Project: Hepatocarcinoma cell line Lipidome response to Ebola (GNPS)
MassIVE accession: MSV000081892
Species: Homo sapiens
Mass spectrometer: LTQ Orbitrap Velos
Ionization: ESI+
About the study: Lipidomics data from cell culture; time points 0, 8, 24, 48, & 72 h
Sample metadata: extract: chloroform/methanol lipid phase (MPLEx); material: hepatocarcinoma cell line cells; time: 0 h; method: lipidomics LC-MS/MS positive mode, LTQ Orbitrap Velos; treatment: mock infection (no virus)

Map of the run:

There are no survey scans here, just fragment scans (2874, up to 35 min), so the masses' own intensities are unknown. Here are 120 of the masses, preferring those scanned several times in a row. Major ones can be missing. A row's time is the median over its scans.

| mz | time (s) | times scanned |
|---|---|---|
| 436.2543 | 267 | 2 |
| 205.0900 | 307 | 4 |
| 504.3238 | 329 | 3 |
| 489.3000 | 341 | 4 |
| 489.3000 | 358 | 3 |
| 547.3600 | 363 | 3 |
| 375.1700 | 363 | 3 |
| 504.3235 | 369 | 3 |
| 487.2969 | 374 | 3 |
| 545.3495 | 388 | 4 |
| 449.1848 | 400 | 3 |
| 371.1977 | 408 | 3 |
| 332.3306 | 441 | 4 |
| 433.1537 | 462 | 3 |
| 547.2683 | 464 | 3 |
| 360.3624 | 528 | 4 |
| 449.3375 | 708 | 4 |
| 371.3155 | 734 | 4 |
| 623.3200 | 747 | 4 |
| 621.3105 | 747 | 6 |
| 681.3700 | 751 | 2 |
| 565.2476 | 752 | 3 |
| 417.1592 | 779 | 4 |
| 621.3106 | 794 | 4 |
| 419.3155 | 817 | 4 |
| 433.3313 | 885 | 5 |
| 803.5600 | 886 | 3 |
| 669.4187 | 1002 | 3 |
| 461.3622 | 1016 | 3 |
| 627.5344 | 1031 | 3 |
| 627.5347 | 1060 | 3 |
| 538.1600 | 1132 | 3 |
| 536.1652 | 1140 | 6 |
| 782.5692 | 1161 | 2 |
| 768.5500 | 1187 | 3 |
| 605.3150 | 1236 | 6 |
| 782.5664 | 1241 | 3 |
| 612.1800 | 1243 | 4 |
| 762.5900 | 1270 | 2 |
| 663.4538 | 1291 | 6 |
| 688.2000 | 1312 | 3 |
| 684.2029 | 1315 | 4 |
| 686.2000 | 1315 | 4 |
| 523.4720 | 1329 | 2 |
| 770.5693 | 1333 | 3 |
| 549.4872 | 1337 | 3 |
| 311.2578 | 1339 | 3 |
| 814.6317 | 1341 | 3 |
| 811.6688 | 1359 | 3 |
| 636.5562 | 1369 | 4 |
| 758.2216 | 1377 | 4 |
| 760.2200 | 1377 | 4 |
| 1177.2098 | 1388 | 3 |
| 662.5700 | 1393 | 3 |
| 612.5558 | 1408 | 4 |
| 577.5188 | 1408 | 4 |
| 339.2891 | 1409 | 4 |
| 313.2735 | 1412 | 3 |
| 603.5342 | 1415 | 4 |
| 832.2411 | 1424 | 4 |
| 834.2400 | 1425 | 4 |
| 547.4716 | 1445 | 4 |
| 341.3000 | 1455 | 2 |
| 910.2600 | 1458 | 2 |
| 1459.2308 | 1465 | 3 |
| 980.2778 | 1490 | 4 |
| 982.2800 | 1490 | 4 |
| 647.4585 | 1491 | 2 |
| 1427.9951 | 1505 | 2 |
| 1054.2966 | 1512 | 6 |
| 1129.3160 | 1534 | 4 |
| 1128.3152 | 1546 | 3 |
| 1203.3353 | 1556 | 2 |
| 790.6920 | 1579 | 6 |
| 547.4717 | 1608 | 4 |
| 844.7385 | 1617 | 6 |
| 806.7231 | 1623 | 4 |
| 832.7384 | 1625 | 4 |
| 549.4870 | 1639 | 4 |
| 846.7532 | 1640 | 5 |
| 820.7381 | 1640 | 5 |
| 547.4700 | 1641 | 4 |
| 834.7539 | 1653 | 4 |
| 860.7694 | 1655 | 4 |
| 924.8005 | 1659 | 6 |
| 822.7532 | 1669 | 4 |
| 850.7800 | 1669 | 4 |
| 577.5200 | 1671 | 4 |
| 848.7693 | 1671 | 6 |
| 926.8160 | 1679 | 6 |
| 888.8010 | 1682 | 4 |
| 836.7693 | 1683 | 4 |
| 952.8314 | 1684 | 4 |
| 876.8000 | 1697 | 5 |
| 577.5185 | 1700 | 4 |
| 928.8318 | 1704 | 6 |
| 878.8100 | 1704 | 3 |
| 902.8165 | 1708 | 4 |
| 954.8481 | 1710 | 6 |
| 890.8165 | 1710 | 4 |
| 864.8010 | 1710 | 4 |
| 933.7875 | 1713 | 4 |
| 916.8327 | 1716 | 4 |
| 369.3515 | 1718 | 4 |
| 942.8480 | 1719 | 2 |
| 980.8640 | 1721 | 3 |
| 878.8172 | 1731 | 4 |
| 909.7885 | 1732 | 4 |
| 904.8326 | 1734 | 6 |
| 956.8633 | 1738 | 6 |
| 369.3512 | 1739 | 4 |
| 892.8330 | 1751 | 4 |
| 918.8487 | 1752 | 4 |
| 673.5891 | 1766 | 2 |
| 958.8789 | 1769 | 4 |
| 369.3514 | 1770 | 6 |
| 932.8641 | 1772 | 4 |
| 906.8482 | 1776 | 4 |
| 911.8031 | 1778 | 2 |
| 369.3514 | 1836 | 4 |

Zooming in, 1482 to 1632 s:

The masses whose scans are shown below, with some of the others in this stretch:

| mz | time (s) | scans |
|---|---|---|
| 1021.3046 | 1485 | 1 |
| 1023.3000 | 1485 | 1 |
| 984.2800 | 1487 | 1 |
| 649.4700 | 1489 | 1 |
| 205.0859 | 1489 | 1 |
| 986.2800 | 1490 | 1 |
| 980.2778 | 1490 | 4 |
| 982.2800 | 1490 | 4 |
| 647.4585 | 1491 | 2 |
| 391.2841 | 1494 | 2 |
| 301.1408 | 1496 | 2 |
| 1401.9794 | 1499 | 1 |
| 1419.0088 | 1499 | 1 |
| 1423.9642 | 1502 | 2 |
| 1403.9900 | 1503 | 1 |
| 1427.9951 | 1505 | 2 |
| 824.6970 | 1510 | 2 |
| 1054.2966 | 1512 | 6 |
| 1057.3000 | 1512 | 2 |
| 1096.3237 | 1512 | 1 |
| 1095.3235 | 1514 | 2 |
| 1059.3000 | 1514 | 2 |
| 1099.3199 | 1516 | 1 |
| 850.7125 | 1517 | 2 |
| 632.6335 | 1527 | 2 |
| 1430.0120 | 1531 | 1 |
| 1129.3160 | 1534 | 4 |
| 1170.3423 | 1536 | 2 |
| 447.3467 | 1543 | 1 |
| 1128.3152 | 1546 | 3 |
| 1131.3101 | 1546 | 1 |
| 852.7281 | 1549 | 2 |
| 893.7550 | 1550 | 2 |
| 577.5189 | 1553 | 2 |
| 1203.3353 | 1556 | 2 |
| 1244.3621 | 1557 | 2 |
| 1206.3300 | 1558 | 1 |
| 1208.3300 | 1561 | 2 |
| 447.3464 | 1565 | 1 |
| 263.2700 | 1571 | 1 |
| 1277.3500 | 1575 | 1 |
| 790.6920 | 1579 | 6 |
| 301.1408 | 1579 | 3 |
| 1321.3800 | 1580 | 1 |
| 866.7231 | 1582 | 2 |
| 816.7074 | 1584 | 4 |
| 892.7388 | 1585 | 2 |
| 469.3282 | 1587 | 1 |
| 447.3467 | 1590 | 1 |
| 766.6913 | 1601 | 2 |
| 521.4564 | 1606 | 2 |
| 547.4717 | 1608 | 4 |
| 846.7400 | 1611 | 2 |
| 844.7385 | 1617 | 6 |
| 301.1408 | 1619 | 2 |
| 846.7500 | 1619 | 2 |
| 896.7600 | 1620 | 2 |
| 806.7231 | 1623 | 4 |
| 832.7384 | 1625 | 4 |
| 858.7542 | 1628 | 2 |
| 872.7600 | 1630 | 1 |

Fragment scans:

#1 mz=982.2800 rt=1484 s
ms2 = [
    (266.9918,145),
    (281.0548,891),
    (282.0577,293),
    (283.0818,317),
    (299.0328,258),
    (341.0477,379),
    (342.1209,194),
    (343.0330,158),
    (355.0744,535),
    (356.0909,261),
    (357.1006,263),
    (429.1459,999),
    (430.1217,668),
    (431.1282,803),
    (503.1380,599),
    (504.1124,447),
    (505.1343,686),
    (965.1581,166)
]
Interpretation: Tentative composition C43H52NO25+. This scan alone may not settle the call. Confidence 0.68.
Peak assignments:
  m/z 505.1343 C24H25O12+
  m/z 504.1124 C20H24O15+•
  m/z 503.1380 C31H21NO6+•
  m/z 431.1282 C29H19O4+
  m/z 357.1006 C22H15NO4+•
  m/z 355.0744 C11H17NO12+•
  m/z 343.0330 C16H9NO8+•
  m/z 283.0818 C13H15O7+

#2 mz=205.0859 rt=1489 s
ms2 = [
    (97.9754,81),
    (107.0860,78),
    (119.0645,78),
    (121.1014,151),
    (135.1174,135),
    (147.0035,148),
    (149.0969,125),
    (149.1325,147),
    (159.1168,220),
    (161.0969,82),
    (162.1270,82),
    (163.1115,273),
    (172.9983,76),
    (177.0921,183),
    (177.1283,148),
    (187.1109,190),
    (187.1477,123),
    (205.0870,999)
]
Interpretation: Tentative composition C12H13O3+. This scan alone may not settle the call.

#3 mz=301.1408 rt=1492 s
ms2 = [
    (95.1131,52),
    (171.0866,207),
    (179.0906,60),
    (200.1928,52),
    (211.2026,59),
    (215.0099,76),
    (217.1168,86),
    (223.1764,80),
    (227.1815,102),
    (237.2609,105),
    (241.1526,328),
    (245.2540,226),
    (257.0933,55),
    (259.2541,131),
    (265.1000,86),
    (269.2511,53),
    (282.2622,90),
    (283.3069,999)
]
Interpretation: Tentative composition C16H22NaO4+. This scan alone may not settle the call. Much of the strong signal is not assigned to this ion.

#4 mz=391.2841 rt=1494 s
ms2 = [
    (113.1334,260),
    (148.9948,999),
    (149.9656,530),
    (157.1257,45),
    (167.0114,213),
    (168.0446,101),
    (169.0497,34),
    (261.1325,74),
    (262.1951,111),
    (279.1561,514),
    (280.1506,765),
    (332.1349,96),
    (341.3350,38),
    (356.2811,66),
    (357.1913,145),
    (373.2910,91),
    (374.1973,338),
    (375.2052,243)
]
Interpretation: Tentative composition C24H39O4+. Much of the strong signal is not assigned to this ion.

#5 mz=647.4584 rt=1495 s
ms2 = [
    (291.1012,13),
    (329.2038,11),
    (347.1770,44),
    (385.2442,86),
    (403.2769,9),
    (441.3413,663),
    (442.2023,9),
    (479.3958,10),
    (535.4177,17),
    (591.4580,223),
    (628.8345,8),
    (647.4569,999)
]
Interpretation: Tentative composition C42H64O3P+. This scan alone may not settle the call.

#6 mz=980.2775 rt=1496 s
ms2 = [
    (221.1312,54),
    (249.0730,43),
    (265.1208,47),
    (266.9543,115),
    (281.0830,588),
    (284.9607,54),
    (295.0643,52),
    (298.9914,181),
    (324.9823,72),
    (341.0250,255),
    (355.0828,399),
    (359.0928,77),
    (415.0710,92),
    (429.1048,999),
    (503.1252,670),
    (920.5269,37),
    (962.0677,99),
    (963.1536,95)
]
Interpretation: Likely siloxane background ion. This scan alone may not settle the call. Confidence 0.93.

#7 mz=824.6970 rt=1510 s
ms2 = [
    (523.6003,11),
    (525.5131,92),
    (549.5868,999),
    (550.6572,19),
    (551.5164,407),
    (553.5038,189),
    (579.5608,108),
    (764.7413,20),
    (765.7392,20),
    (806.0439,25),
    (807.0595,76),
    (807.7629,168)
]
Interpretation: Tentative composition C49H94NO8+. Confidence 0.89. Likely class: Glycerolipids. This scan alone may not settle the call.

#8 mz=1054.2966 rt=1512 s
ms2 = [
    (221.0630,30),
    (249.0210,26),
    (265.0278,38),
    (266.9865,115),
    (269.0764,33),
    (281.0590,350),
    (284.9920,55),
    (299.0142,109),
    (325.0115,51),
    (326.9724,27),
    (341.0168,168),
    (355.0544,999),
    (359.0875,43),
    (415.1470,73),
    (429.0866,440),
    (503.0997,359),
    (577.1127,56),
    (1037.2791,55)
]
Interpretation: Likely siloxane background ion. This scan alone may not settle the call. Confidence 0.93.

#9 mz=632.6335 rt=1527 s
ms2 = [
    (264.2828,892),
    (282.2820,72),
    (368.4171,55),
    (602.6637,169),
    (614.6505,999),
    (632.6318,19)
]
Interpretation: Composition C42H82NO2+; not identified further. This scan alone may not settle the call. Much of the strong signal is not assigned to this ion.

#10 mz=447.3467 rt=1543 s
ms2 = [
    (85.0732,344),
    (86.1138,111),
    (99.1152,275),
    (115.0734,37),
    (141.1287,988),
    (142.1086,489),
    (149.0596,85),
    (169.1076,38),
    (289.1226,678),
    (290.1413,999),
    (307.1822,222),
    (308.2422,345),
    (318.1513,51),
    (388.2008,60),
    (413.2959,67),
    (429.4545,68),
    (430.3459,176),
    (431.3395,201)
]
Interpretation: Tentative composition C28H47O4+. Much of the strong signal is not assigned to this ion.

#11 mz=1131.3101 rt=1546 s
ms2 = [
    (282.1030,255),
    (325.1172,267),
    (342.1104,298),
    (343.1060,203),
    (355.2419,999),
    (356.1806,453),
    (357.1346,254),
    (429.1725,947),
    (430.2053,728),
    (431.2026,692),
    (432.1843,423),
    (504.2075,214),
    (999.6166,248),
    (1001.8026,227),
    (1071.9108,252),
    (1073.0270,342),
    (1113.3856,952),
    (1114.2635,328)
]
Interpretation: Likely siloxane background ion. This scan alone may not settle the call. Confidence 0.89.

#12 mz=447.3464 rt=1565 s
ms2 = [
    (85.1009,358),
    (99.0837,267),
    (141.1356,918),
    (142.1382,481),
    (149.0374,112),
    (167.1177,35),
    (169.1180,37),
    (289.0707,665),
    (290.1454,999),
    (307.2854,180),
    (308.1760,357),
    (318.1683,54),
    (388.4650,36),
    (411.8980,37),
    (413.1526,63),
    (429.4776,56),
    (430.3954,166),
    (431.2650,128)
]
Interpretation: Tentative composition C28H47O4+. Much of the strong signal is not assigned to this ion.

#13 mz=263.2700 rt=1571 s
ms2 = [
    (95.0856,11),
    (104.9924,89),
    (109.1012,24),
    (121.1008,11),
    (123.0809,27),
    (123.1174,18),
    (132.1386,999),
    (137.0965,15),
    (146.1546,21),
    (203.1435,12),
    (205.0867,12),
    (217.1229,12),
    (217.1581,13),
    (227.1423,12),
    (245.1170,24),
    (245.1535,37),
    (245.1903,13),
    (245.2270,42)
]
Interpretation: Tentative composition C14H35N2O2+. Confidence 0.74.
Peak assignments:
  m/z 132.1386 C7H18NO+

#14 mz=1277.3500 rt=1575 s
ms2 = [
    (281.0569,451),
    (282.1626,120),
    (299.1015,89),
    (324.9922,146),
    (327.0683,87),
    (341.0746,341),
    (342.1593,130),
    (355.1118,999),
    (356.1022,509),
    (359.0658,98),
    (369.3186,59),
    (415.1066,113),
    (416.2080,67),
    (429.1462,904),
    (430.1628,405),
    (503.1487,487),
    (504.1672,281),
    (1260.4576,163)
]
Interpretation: Likely siloxane background ion. This scan alone may not settle the call. Confidence 0.92.

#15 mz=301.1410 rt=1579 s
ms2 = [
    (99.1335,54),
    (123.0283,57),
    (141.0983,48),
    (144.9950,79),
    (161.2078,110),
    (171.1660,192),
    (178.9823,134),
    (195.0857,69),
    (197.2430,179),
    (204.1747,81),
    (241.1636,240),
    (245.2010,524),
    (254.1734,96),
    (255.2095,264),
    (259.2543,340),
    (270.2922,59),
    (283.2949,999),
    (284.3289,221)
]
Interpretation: Tentative composition C16H22NaO4+. This scan alone may not settle the call. Much of the strong signal is not assigned to this ion.

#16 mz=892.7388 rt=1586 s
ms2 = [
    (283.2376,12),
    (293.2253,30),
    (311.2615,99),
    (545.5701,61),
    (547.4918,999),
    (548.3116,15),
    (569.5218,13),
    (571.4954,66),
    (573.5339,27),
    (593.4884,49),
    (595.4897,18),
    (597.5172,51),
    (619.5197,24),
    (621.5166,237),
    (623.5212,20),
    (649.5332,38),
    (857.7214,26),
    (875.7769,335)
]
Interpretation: Composition C57H98NO6+; not identified further. This scan alone may not settle the call.

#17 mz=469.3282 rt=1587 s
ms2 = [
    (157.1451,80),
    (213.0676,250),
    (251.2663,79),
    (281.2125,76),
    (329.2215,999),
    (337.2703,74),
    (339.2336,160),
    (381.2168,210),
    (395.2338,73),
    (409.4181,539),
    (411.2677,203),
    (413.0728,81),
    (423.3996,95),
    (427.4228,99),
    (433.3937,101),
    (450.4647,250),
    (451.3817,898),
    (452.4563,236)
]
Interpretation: Tentative composition C28H46NaO4+. This ion alone may not settle the call.

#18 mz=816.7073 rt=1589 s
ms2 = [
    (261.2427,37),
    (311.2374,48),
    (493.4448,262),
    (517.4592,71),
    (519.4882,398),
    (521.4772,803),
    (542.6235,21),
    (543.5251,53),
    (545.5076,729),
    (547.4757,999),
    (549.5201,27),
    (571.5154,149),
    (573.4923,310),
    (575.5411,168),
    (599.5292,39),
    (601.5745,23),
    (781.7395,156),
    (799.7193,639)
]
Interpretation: Composition C51H94NO6+; not identified further.

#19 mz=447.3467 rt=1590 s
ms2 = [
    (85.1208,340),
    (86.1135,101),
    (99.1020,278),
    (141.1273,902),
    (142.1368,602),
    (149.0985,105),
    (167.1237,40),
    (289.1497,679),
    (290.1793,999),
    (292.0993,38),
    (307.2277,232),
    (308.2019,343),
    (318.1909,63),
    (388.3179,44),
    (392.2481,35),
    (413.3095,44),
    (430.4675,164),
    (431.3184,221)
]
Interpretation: Tentative composition C28H47O4+. Much of the strong signal is not assigned to this ion.

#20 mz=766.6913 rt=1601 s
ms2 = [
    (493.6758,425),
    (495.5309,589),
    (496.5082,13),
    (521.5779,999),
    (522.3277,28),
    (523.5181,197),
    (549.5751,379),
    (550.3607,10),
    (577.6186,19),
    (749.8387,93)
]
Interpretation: Composition C47H92NO6+; not identified further. This scan alone may not settle the call.

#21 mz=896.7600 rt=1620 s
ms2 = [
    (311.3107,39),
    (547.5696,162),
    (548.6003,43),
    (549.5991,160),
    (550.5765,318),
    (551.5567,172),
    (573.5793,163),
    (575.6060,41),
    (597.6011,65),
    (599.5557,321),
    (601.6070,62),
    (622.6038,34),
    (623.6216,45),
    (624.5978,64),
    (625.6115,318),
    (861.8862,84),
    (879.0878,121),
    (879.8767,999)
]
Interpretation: Tentative composition C57H100NO6+. What was isolated is the M+2 isotope of that ion.

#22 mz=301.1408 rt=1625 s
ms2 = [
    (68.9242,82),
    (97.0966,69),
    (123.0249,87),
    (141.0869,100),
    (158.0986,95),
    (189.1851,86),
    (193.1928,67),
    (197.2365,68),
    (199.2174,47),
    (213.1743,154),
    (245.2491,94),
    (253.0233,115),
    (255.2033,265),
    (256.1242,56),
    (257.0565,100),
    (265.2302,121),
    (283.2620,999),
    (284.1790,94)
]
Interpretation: Composition C16H22NaO4+; not identified further. This ion alone may not settle the call. Much of the strong signal is not assigned to this ion.

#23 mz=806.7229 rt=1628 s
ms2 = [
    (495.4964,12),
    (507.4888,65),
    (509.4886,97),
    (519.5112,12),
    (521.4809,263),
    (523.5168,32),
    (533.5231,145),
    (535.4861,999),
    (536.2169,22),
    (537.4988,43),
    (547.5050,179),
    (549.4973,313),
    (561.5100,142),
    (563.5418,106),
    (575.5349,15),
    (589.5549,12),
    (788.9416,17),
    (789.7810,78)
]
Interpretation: Tentative composition C50H96NO6+. Much of the strong signal is not assigned to this ion.

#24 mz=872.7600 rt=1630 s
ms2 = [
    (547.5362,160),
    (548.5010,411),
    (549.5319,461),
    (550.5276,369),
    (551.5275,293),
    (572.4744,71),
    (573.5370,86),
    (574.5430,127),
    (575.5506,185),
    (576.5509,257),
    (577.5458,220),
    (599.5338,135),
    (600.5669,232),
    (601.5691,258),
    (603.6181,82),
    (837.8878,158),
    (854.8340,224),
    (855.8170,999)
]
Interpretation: Tentative composition C55H100NO6+. What was isolated is the M+2 isotope of that ion.

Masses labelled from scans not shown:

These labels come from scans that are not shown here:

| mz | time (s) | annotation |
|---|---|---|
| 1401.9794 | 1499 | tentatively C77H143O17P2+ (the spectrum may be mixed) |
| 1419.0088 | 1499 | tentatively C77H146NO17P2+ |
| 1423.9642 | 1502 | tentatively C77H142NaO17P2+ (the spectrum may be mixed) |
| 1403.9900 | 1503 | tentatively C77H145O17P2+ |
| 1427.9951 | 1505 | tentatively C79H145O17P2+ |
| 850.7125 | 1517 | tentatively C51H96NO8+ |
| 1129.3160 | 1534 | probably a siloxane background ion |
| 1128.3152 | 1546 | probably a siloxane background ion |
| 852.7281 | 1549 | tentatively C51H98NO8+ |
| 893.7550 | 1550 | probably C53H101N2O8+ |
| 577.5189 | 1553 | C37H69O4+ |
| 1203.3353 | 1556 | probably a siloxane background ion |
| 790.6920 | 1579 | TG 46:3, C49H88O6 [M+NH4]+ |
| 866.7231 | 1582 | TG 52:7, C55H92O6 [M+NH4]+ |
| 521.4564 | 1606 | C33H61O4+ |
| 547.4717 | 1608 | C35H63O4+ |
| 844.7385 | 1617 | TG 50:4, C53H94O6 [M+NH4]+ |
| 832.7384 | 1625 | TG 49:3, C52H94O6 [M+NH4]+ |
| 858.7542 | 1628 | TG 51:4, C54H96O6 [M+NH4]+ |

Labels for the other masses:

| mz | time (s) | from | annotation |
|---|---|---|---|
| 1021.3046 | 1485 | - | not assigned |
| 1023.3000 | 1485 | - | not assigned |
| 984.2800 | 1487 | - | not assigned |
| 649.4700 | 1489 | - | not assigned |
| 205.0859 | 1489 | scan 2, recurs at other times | tentatively C12H13O3+ (perhaps background, or a peak's tail) |
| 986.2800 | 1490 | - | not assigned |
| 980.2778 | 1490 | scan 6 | probably a siloxane background ion |
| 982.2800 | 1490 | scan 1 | tentatively C43H52NO25+ |
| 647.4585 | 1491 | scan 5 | tentatively C42H64O3P+ |
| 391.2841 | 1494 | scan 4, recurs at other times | tentatively C24H39O4+ (the spectrum may be mixed) (perhaps background, or a peak's tail) |
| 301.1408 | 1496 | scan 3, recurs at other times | tentatively C16H22NaO4+ (the spectrum may be mixed) (perhaps background, or a peak's tail) |
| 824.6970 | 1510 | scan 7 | tentatively C49H94NO8+ |
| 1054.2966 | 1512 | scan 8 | probably a siloxane background ion |
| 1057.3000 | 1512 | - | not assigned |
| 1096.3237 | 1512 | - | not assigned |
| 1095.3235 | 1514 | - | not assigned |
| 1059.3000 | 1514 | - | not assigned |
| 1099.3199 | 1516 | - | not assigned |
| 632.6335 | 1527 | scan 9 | probably C42H82NO2+ (the spectrum may be mixed) |
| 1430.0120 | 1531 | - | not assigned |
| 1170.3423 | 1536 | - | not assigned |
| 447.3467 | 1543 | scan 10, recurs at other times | tentatively C28H47O4+ (the spectrum may be mixed) (perhaps background, or a peak's tail) |
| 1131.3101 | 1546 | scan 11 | probably a siloxane background ion |
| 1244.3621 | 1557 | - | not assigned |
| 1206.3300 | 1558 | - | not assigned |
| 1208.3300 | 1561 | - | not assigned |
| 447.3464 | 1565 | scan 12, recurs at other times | tentatively C28H47O4+ (the spectrum may be mixed) (perhaps background, or a peak's tail) |
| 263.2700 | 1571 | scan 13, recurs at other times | tentatively C14H35N2O2+ (perhaps background, or a peak's tail) |
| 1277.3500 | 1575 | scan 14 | probably a siloxane background ion |
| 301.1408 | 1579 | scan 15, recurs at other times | tentatively C16H22NaO4+ (the spectrum may be mixed) (perhaps background, or a peak's tail) |
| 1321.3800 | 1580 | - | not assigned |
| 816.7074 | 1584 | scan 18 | probably C51H94NO6+ |
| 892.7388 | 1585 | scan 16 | probably C57H98NO6+ |
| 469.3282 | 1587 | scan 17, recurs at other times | tentatively C28H46NaO4+ (perhaps background, or a peak's tail) |
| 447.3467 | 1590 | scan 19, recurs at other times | tentatively C28H47O4+ (the spectrum may be mixed) (perhaps background, or a peak's tail) |
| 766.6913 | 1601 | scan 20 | probably C47H92NO6+ |
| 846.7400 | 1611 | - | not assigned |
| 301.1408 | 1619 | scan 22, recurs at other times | probably C16H22NaO4+ (the spectrum may be mixed) (perhaps background, or a peak's tail) |
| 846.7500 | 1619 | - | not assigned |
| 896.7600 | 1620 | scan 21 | perhaps an isotope peak of C57H100NO6+ |
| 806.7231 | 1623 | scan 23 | tentatively C50H96NO6+ (the spectrum may be mixed) |
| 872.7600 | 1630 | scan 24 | perhaps an isotope peak of C55H100NO6+ |